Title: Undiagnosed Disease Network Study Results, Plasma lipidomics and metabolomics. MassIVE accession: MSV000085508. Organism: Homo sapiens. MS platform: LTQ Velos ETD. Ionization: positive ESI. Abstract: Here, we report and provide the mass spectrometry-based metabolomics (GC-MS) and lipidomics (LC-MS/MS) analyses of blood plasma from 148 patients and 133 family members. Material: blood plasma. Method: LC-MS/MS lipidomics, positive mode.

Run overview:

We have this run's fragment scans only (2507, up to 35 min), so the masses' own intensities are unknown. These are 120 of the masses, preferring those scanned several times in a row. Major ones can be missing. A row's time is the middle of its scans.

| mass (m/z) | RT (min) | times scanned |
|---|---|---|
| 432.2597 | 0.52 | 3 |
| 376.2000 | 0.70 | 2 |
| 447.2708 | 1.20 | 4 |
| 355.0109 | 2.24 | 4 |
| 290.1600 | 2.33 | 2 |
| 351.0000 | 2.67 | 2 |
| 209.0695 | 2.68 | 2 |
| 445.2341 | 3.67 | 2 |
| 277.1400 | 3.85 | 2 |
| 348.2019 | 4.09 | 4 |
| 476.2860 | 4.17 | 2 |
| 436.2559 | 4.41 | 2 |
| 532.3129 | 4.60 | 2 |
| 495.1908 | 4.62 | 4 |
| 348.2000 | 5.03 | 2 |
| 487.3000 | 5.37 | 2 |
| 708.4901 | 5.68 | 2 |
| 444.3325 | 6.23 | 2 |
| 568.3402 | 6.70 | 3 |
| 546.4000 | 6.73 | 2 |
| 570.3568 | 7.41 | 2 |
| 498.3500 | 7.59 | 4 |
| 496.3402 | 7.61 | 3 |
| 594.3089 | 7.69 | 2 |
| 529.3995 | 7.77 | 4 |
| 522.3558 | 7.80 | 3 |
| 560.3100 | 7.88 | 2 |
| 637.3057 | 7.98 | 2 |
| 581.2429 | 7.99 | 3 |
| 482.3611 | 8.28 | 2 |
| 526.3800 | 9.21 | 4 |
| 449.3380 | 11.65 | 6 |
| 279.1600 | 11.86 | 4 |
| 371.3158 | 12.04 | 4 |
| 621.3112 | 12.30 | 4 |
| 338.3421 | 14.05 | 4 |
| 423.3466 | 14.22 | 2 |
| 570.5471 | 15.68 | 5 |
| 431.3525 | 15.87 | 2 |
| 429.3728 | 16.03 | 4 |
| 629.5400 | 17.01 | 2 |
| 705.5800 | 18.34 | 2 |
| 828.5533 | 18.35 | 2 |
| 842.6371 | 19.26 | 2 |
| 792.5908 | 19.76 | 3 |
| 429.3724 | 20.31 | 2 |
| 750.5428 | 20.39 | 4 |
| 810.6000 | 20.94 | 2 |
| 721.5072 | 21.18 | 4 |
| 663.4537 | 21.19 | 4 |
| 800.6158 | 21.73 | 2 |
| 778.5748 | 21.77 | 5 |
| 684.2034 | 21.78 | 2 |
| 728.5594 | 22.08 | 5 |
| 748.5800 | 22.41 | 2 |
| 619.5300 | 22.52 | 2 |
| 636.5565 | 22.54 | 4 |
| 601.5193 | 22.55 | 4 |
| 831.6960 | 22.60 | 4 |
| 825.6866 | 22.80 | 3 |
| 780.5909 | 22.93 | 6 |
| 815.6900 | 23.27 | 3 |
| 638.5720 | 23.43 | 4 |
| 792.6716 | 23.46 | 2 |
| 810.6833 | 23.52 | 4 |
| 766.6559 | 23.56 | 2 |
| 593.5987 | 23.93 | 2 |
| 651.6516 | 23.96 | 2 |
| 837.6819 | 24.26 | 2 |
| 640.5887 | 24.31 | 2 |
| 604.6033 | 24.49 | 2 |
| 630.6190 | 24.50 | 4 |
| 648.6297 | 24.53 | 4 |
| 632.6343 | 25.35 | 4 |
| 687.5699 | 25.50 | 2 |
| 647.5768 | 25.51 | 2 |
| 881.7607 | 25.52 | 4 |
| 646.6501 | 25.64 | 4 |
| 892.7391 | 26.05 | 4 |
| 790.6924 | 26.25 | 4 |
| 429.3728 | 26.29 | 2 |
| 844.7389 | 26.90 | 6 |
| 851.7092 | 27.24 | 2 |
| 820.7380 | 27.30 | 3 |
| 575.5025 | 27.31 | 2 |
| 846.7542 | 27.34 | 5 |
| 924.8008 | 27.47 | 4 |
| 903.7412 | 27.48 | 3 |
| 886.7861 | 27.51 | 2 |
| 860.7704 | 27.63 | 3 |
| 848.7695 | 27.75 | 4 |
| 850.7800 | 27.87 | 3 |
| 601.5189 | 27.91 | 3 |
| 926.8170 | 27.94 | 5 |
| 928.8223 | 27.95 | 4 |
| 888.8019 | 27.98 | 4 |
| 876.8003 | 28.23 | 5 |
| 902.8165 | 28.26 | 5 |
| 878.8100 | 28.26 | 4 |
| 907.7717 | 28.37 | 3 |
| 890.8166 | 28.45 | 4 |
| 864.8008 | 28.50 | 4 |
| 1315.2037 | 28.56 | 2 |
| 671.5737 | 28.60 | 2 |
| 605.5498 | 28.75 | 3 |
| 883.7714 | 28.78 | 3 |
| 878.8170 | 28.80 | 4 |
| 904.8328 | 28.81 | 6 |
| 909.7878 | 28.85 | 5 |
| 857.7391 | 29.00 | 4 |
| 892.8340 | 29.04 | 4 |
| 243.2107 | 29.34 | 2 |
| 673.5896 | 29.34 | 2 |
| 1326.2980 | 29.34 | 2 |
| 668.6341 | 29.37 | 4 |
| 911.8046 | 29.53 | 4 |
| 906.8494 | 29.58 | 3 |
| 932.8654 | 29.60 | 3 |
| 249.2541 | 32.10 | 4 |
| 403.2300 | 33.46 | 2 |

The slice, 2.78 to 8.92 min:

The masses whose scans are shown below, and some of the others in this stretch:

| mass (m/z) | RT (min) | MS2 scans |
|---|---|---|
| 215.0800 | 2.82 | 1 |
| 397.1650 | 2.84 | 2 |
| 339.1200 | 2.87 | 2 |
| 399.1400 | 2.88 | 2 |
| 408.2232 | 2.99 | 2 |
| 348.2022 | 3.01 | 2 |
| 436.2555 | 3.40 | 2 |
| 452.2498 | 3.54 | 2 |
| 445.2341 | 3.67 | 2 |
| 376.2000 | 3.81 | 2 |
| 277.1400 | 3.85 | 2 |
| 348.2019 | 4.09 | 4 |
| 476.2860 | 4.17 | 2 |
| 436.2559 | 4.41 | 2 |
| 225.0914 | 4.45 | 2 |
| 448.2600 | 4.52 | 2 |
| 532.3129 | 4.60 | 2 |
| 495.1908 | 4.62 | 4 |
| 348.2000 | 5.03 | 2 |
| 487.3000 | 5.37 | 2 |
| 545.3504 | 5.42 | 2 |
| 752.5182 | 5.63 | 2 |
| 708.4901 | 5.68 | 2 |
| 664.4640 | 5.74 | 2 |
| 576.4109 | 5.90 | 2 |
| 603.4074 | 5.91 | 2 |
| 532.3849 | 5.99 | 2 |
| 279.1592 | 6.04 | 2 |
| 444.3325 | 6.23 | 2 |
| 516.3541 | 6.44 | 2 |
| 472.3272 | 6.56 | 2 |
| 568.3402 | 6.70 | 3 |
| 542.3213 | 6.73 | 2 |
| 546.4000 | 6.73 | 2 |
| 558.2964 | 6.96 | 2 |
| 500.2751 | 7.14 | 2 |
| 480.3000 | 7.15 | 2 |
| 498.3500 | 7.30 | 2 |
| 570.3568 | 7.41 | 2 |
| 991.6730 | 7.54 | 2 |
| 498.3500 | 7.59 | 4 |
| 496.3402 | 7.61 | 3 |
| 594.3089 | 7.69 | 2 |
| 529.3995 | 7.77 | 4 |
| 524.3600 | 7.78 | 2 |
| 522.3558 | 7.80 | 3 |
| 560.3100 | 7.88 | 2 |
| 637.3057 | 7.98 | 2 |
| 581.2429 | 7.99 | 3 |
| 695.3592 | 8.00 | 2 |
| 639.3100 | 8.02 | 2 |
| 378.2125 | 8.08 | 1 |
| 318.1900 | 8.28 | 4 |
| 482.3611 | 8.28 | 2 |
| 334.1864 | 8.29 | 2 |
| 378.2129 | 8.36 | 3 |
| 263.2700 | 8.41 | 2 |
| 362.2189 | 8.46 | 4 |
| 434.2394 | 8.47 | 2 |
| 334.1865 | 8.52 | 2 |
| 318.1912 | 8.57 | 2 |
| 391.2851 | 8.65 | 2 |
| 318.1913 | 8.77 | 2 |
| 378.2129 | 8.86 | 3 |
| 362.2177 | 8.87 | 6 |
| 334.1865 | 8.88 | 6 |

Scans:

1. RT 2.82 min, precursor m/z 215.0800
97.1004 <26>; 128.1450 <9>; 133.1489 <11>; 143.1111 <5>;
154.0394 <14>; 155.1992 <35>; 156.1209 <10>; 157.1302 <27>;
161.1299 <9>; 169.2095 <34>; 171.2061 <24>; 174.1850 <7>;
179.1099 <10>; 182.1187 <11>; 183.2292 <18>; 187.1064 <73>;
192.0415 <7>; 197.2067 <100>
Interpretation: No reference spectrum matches. Formula: undetermined.

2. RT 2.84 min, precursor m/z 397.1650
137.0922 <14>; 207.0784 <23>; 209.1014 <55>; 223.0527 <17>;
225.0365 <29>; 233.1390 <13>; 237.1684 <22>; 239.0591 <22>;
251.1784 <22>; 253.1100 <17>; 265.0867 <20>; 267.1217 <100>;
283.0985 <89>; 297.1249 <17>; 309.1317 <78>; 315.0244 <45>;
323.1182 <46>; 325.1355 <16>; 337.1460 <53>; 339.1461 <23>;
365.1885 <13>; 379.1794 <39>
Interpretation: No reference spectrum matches. Formula: undetermined.

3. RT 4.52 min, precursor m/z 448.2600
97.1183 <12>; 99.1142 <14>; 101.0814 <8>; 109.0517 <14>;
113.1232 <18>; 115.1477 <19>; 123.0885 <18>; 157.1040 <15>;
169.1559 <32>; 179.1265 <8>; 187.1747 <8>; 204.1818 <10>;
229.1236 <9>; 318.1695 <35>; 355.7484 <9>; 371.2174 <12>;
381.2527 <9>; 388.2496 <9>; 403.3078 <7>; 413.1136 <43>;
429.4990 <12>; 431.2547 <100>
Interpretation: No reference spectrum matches. Formula: undetermined. Small ions: 115.1477 C8H19+, 101.0814 C3H9N4+.

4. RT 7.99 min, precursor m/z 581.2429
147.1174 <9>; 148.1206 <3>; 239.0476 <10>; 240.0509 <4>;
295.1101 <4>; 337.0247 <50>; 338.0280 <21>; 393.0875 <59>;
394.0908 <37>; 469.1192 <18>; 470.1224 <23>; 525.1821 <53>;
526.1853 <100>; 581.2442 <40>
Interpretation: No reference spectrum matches. Formula: undetermined. Precursor loses C4H8 to 525.1821. Small ions: 147.1174 C11H15+.

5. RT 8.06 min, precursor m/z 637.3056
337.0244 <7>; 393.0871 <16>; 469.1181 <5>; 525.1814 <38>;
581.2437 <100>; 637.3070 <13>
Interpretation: Tentative composition C33H51O8P2+. This ion alone may not settle the call. Confidence 0.67.
Peak assignments:
  637.3070 C33H51O8P2+ (precursor)
  581.2437 C29H43O8P2+ (loss of C4H8)
  525.1814 C25H35O8P2+ (loss of C8H16)
  469.1181 C21H27O8P2+ (loss of C12H24)
  393.0871 C15H23O8P2+
  337.0244 C11H15O8P2+

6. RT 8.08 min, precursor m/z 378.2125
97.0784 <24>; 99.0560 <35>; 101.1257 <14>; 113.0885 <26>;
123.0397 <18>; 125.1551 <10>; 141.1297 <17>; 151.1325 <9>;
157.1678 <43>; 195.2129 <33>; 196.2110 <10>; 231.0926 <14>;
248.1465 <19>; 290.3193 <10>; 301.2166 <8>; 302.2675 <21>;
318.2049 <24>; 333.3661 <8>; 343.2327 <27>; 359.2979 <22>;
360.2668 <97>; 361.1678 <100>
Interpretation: Tentative composition C17H32NO8+. A better scan would help confirm this.

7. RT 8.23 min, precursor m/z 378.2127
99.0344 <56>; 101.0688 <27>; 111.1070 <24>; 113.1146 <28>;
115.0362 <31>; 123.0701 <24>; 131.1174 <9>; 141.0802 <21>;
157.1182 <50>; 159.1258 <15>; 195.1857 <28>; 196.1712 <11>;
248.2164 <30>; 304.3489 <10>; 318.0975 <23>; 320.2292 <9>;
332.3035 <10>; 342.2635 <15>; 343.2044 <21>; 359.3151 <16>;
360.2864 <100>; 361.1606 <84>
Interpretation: Tentative composition C17H32NO8+. A better scan would help confirm this.

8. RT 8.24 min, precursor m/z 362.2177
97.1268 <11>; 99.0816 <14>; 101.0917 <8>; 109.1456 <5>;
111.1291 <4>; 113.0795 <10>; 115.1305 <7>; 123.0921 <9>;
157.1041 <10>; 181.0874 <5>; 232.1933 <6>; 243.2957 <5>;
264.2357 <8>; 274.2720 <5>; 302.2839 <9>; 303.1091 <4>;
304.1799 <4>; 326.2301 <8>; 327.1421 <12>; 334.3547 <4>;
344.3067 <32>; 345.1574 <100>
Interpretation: Composition C17H32NO7+; not identified further. A better scan would help confirm this.

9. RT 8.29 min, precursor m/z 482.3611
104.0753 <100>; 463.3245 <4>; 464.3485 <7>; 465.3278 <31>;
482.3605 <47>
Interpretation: Composition C24H53NO6P+; not identified further. Confidence 0.97. Likely class: Glycerophospholipids. A better scan would help confirm this.
Peak assignments:
  482.3605 C24H53NO6P+ (precursor)
  464.3485 C24H51NO5P+ (loss of H2O)

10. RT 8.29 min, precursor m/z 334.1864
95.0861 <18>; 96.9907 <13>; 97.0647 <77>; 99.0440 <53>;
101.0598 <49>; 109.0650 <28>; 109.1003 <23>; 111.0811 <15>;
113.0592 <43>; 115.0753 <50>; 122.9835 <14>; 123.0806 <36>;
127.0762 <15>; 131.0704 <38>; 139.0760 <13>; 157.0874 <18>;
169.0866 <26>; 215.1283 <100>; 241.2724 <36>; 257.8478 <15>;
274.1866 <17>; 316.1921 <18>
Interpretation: Tentative composition C15H28NO7+. This spectrum alone may not be enough to confirm it. Confidence 0.81.
Peak assignments:
  215.1283 C11H19O4+ (loss of C4H9NO3)
  169.0866 C9H13O3+ (loss of C6H15NO4)
  139.0760 C8H11O2+ (loss of C7H17NO5)
  131.0704 C6H11O3+
  127.0762 C7H11O2+
  123.0806 C8H11O+
  115.0753 C6H11O2+
  113.0592 C6H9O2+
  111.0811 C7H11O+
  109.1003 C8H13+
  109.0650 C7H9O+
  101.0598 C5H9O2+
  99.0440 C5H7O2+
  97.0647 C6H9O+
  95.0861 C7H11+

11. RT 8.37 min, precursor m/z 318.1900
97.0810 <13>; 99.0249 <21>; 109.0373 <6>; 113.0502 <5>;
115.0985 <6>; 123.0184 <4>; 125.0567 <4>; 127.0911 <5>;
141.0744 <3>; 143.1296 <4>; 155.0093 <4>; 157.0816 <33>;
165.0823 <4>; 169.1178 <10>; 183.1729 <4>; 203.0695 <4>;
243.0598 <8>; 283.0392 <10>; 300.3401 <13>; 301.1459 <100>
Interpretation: Composition C15H28NO6+; not identified further. A better scan would help confirm this. Some main peaks are unassigned, so the spectrum may be mixed.

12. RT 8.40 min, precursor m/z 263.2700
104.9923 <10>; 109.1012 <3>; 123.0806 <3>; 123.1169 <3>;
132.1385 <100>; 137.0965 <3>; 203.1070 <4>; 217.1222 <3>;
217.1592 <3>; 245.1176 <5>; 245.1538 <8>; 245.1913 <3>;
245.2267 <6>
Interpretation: Tentative composition C14H35N2O2+. Confidence 0.74.
Peak assignments:
  132.1385 C7H18NO+ (loss of C7H17NO)

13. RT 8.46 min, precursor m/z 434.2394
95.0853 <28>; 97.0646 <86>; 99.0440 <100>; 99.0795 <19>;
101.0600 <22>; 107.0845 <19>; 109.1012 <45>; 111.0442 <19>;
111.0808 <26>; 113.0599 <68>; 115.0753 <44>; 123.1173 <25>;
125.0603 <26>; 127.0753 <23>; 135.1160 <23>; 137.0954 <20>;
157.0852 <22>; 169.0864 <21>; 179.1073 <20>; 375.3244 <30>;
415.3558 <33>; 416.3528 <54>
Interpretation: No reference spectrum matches. Formula: undetermined. Small ions: 125.0603 C7H9O2+, 123.1173 C9H15+, 113.0599 C6H9O2+, 111.0808 C7H11O+, 109.1012 C8H13+, 101.0600 C5H9O2+, 95.0853 C7H11+.

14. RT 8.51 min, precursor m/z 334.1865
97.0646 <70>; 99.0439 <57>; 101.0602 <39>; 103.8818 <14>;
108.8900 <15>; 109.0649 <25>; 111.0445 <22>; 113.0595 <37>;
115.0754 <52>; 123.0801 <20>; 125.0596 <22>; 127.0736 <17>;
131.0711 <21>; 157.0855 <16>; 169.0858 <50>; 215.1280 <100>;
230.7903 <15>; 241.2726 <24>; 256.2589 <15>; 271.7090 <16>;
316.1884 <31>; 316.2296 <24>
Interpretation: Tentative composition C15H28NO7+. This spectrum alone may not be enough to confirm it. Confidence 0.80.
Peak assignments:
  215.1280 C11H19O4+ (loss of C4H9NO3)
  169.0858 C9H13O3+ (loss of C6H15NO4)
  157.0855 C8H13O3+ (loss of C7H15NO4)
  131.0711 C6H11O3+
  125.0596 C7H9O2+
  123.0801 C8H11O+
  115.0754 C6H11O2+
  113.0595 C6H9O2+
  111.0445 C6H7O2+
  109.0649 C7H9O+
  101.0602 C5H9O2+
  99.0439 C5H7O2+
  97.0646 C6H9O+

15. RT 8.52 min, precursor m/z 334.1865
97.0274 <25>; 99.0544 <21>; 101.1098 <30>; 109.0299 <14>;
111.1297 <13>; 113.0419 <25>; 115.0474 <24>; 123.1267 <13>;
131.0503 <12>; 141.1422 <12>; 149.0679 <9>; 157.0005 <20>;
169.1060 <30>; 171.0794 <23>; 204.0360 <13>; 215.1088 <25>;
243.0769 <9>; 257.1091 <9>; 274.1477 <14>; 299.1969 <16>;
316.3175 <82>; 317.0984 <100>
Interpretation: Tentative composition C15H28NO7+. A better scan would help confirm this.

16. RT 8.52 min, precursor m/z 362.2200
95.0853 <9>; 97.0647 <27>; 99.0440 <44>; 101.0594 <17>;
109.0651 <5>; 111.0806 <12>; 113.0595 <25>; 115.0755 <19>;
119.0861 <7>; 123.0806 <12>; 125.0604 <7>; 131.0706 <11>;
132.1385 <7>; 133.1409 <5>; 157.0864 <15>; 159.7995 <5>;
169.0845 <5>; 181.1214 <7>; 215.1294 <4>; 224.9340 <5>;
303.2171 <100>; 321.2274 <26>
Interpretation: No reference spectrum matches. Formula: undetermined. Small ions: 157.0864 C8H13O3+, 132.1385 C7H18NO+, 131.0706 C6H11O3+, 125.0604 C7H9O2+, 123.0806 C8H11O+, 119.0861 C9H11+, 111.0806 C7H11O+, 95.0853 C7H11+.

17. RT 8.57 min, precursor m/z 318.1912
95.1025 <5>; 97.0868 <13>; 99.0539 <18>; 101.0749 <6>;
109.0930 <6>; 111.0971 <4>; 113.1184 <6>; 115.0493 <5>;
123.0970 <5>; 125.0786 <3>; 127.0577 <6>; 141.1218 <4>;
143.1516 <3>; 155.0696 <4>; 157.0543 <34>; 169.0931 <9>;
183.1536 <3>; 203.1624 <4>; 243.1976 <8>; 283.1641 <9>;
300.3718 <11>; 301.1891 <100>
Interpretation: Composition C15H28NO6+; not identified further. A better scan would help confirm this. Confidence 0.97.

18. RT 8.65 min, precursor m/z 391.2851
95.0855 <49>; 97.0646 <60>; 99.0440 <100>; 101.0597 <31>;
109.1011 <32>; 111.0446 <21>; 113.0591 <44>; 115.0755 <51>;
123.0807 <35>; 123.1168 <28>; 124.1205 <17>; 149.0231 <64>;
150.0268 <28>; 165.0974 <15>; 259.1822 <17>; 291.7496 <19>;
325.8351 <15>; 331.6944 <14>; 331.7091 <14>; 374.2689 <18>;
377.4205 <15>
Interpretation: Ion C24H39O4+, likely [M+H]+ of C24H38O4; structure open. Confidence 0.77.
Peak assignments:
  149.0231 C8H5O3+
  123.1168 C9H15+
  123.0807 C8H11O+
  115.0755 C6H11O2+
  113.0591 C6H9O2+
  111.0446 C6H7O2+
  109.1011 C8H13+
  101.0597 C5H9O2+
  99.0440 C5H7O2+
  97.0646 C6H9O+
  95.0855 C7H11+

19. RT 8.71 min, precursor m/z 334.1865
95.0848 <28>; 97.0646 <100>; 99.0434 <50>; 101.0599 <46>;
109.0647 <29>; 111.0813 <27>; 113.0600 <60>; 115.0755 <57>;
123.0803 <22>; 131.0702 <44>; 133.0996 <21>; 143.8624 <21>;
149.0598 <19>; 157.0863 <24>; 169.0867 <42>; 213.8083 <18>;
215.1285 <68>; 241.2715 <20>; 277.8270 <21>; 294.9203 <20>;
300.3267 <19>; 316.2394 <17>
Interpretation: Ion C15H28NO7+, likely [M+NH4]+ of C15H24O7; structure open. A better scan would help confirm this. Confidence 0.75.
Peak assignments:
  215.1285 C11H19O4+ (loss of C4H9NO3)
  169.0867 C9H13O3+ (loss of C6H15NO4)
  157.0863 C8H13O3+ (loss of C7H15NO4)
  149.0598 C9H9O2+
  131.0702 C6H11O3+
  123.0803 C8H11O+
  115.0755 C6H11O2+
  113.0600 C6H9O2+
  111.0813 C7H11O+
  109.0647 C7H9O+
  101.0599 C5H9O2+
  99.0434 C5H7O2+
  97.0646 C6H9O+
  95.0848 C7H11+

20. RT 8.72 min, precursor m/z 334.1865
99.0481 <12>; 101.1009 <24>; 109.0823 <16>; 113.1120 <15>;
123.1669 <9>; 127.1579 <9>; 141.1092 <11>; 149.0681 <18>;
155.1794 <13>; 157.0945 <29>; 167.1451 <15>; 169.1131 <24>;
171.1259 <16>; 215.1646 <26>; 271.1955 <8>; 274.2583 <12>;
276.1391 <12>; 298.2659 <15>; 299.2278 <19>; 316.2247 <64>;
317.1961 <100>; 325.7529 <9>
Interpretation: Composition C15H28NO7+; not identified further. A better scan would help confirm this.

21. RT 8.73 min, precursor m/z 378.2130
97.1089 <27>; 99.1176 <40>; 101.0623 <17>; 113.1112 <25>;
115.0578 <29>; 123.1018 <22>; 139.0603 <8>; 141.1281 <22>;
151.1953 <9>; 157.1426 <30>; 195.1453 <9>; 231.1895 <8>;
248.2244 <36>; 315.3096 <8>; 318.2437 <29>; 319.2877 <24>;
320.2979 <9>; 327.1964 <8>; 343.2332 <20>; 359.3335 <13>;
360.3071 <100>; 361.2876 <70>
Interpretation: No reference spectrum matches. Formula: undetermined. Small ions: 141.1281 C9H17O+, 99.1176 C7H15+.

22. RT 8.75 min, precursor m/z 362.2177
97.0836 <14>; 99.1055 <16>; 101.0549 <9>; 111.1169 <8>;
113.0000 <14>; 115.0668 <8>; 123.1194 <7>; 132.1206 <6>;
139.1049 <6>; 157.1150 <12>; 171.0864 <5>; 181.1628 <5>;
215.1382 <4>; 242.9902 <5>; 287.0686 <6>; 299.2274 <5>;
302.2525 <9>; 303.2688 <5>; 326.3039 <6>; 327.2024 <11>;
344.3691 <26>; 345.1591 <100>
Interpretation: Composition C17H32NO7+; not identified further. A better scan would help confirm this.

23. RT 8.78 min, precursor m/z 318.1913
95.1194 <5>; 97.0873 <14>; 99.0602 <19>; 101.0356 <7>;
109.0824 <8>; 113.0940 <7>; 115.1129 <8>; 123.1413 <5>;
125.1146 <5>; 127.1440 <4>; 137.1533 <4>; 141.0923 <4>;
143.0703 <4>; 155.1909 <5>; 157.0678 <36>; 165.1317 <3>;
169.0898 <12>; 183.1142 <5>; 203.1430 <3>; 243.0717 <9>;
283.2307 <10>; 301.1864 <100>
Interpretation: Composition C15H28NO6+; not identified further. A better scan would help confirm this.

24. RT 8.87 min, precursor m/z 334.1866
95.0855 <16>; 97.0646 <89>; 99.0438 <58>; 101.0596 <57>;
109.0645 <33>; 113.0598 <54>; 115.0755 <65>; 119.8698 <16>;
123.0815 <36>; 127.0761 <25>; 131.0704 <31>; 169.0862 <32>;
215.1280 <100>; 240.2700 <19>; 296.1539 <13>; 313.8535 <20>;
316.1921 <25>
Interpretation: Ion C15H28NO7+, likely [M+NH4]+ of C15H24O7; structure open. A better scan would help confirm this. Confidence 0.73.
Peak assignments:
  215.1280 C11H19O4+ (loss of C4H9NO3)
  169.0862 C9H13O3+ (loss of C6H15NO4)
  131.0704 C6H11O3+
  127.0761 C7H11O2+
  123.0815 C8H11O+
  115.0755 C6H11O2+
  113.0598 C6H9O2+
  109.0645 C7H9O+
  101.0596 C5H9O2+
  99.0438 C5H7O2+
  97.0646 C6H9O+
  95.0855 C7H11+

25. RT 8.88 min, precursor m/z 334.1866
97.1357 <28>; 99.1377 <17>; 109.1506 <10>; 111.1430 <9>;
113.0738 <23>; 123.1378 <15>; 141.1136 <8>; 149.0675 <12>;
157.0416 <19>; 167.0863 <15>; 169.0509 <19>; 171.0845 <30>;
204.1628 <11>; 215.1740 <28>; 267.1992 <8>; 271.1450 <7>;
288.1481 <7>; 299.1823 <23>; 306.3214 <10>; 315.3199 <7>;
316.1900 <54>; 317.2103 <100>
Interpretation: Tentative composition C15H28NO7+. A better scan would help confirm this.

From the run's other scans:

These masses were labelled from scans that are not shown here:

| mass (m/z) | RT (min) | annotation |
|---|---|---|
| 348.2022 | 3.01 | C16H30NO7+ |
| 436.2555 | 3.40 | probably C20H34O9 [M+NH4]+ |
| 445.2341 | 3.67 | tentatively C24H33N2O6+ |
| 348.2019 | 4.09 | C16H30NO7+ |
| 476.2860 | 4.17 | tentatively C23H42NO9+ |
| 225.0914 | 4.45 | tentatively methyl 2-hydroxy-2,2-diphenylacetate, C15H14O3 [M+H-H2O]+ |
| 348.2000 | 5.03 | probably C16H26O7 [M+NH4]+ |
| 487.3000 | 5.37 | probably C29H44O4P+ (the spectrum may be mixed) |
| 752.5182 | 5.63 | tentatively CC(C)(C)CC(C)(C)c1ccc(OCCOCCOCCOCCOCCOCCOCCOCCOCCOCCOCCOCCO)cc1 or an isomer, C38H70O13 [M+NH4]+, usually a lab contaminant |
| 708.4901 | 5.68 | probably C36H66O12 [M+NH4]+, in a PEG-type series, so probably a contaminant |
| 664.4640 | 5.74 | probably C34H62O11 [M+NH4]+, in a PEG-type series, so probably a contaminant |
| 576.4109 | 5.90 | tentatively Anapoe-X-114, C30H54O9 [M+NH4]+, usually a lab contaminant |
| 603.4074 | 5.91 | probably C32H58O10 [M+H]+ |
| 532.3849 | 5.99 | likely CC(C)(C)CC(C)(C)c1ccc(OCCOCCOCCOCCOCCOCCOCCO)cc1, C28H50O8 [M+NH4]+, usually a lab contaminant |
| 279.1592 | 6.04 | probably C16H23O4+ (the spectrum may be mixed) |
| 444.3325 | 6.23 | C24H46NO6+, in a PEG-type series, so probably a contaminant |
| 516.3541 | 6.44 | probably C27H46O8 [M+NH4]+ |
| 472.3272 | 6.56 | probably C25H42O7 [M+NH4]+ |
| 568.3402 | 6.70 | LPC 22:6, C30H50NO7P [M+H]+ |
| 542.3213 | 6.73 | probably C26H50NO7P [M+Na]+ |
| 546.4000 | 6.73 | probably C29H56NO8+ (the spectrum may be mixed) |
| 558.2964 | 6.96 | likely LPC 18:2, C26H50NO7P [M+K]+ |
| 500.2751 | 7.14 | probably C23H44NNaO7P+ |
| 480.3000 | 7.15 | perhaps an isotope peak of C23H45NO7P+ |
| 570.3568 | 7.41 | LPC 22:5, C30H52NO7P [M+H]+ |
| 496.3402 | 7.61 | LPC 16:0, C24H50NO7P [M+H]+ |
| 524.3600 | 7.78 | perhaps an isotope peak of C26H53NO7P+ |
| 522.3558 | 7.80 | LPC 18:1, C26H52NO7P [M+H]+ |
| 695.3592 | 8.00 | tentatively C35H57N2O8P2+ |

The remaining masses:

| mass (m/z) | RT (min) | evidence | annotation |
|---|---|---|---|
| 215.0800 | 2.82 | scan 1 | not assigned |
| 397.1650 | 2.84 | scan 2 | not assigned |
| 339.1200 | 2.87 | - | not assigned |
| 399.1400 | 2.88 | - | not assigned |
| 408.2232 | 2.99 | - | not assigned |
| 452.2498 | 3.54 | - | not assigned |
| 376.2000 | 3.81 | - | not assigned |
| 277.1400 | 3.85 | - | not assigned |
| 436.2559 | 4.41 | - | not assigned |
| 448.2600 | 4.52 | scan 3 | not assigned |
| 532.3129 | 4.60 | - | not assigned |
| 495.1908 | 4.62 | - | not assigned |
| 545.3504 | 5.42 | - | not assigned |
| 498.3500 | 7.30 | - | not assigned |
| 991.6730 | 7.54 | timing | probably [2M+H]+ of the molecule that gives 496.3402 (LPC 16:0) |
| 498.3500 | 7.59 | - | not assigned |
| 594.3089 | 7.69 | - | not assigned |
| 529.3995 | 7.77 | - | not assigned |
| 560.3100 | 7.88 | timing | probably [M+K]+ of the molecule that gives 522.3558 (LPC 18:1) |
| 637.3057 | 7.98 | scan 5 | tentatively C33H51O8P2+ |
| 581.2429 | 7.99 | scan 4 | not assigned |
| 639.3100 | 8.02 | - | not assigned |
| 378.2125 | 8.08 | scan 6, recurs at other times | tentatively C17H32NO8+ (perhaps background, or a peak's tail) |
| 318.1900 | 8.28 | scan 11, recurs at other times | probably C15H28NO6+ (the spectrum may be mixed) (perhaps background, or a peak's tail) |
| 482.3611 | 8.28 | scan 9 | probably C24H53NO6P+ |
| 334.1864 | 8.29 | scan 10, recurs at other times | tentatively C15H28NO7+ (perhaps background, or a peak's tail) |
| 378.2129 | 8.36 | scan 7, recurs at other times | tentatively C17H32NO8+ (perhaps background, or a peak's tail) |
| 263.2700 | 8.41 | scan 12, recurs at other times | tentatively C14H35N2O2+ (perhaps background, or a peak's tail) |
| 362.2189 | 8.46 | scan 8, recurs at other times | probably C17H32NO7+ (perhaps background, or a peak's tail) |
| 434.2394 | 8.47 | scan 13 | not assigned |
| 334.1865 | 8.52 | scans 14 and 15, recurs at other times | tentatively C15H28NO7+ (perhaps background, or a peak's tail) |
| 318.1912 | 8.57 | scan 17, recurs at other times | probably C15H28NO6+ (perhaps background, or a peak's tail) |
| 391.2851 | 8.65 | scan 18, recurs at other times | probably C24H38O4 [M+H]+ (perhaps background, or a peak's tail) |
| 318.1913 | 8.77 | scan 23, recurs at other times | probably C15H28NO6+ (perhaps background, or a peak's tail) |
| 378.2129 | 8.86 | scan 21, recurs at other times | not assigned (perhaps background, or a peak's tail) |
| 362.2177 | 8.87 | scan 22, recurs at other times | probably C17H32NO7+ (perhaps background, or a peak's tail) |
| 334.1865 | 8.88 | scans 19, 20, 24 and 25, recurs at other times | probably C15H24O7 [M+NH4]+ (perhaps background, or a peak's tail) |

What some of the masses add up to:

- At 7.61 min, 2 masses probably come from one molecule, LPC 16:0 (C24H50NO7P): 496.3402 [M+H]+ and 991.6730 [2M+H]+.
- At 7.80 min, 2 masses probably come from one molecule, LPC 18:1 (C26H52NO7P): 522.3558 [M+H]+ and 560.3100 [M+K]+.